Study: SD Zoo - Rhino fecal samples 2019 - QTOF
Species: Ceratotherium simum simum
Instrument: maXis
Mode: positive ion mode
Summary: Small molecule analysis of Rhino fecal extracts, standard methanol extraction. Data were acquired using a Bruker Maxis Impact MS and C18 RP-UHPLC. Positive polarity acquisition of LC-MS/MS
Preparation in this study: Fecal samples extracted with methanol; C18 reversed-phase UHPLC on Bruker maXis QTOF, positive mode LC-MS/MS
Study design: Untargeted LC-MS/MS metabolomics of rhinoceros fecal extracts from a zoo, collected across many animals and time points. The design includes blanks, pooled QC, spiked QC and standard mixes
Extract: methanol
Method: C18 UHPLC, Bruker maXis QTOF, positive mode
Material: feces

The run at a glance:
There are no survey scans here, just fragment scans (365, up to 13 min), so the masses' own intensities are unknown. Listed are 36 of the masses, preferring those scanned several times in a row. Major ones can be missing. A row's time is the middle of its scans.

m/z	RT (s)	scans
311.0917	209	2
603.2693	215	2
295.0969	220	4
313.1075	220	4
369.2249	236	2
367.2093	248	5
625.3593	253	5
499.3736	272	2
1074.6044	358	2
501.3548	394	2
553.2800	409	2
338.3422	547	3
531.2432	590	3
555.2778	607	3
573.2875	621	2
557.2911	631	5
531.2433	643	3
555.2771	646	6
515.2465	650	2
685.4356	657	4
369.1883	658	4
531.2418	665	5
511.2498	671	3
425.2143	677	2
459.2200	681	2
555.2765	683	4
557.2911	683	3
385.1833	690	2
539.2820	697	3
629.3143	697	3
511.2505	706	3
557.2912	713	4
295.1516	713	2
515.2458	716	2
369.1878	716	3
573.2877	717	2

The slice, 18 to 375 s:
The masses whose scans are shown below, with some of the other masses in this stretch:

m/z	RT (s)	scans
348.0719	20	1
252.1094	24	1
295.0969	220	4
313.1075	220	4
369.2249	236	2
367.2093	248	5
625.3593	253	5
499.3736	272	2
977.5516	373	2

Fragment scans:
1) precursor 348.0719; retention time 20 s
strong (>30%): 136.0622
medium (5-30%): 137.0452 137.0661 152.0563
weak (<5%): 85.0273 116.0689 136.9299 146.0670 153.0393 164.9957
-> [M+H]+ of C10H14N5O7P, probably adenosine 5'-monophosphate, Nc1ncnc2c1ncn2C1OC(COP(=O)(O)O)C(O)C1O. (p = 0.75). Likely class: Purine nucleotides.
Possible structures for C10H14N5O7P [M+H]+ (probability): adenosine 5'-monophosphate, Nc1ncnc2c1ncn2C1OC(COP(=O)(O)O)C(O)C1O (0.75); 2'-Adenylic acid, Nc1ncnc2c1ncn2C1OC(CO)C(O)C1OP(=O)(O)O (0.05); 3'-AMP, Nc1ncnc2c1ncn2C1OC(CO)C(OP(=O)(O)O)C1O (0.04); 7-(5-O-phosphono-ribofuranosyl)-7H-purin-2-amine, N=c1nc2ncn(C3OC(COP(=O)(O)O)C(O)C3O)c2c[nH]1 (0.03); none of these (0.13)
Peak assignments: 136.0622 C5H6N5+ protonated adenine

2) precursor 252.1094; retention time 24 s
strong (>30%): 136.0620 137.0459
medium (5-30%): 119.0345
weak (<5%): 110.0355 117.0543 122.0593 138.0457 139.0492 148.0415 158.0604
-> Tentatively Deoxyadenosine, Nc1ncnc2c1ncn2C1CC(O)C(CO)O1 (C10H13N5O3, [M+H]+). (p = 0.59).
Possible structures for C10H13N5O3 [M+H]+ (probability): Deoxyadenosine, Nc1ncnc2c1ncn2C1CC(O)C(CO)O1 (0.59); 5'-deoxyadenosine, CC1OC(n2cnc3c(N)ncnc32)C(O)C1O (0.04); cordycepin, Nc1ncnc2c1ncn2C1OC(CO)CC1O (0.04); none of these (0.33)
Peak assignments: 136.0620 C5H6N5+; 119.0345 C5H3N4+

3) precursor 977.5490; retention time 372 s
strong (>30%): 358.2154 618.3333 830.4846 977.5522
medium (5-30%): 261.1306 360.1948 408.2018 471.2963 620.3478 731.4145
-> Tentatively CCC(C)C1N=C(O)C(Cc2ccccc2)N=C(O)C(CC(C)C)N=C(O)C2CCCN2C(=O)C(Cc2ccccc2)N=C(O)C(C(C)C)N=C(O)C(CC(C)C)N=C(O)C(CC[S+](C)[O-])N=C1O (C51H76N8O9S, [M+H]+). (p = 0.68).
Possible structures for C51H76N8O9S [M+H]+ (probability): CCC(C)C1N=C(O)C(Cc2ccccc2)N=C(O)C(CC(C)C)N=C(O)C2CCCN2C(=O)C(Cc2ccccc2)N=C(O)C(C(C)C)N=C(O)C(CC(C)C)N=C(O)C(CC[S+](C)[O-])N=C1O (0.68); none of these (0.32)

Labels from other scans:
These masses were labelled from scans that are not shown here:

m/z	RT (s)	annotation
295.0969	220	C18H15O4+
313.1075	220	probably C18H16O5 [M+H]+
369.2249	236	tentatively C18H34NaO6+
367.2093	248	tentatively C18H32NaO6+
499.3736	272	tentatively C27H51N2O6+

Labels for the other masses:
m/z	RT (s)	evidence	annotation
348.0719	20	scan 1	likely adenosine 5'-monophosphate, C10H14N5O7P [M+H]+
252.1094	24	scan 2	tentatively Deoxyadenosine, C10H13N5O3 [M+H]+
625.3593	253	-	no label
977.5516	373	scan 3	tentatively CCC(C)C1N=C(O)C(Cc2ccccc2)N=C(O)C(CC(C)C)N=C(O)C2CCCN2C(=O)C(Cc2ccccc2)N=C(O)C(C(C)C)N=C(O)C(CC(C)C)N=C(O)C(CC[S+](C)[O-])N=C1O, C51H76N8O9S [M+H]+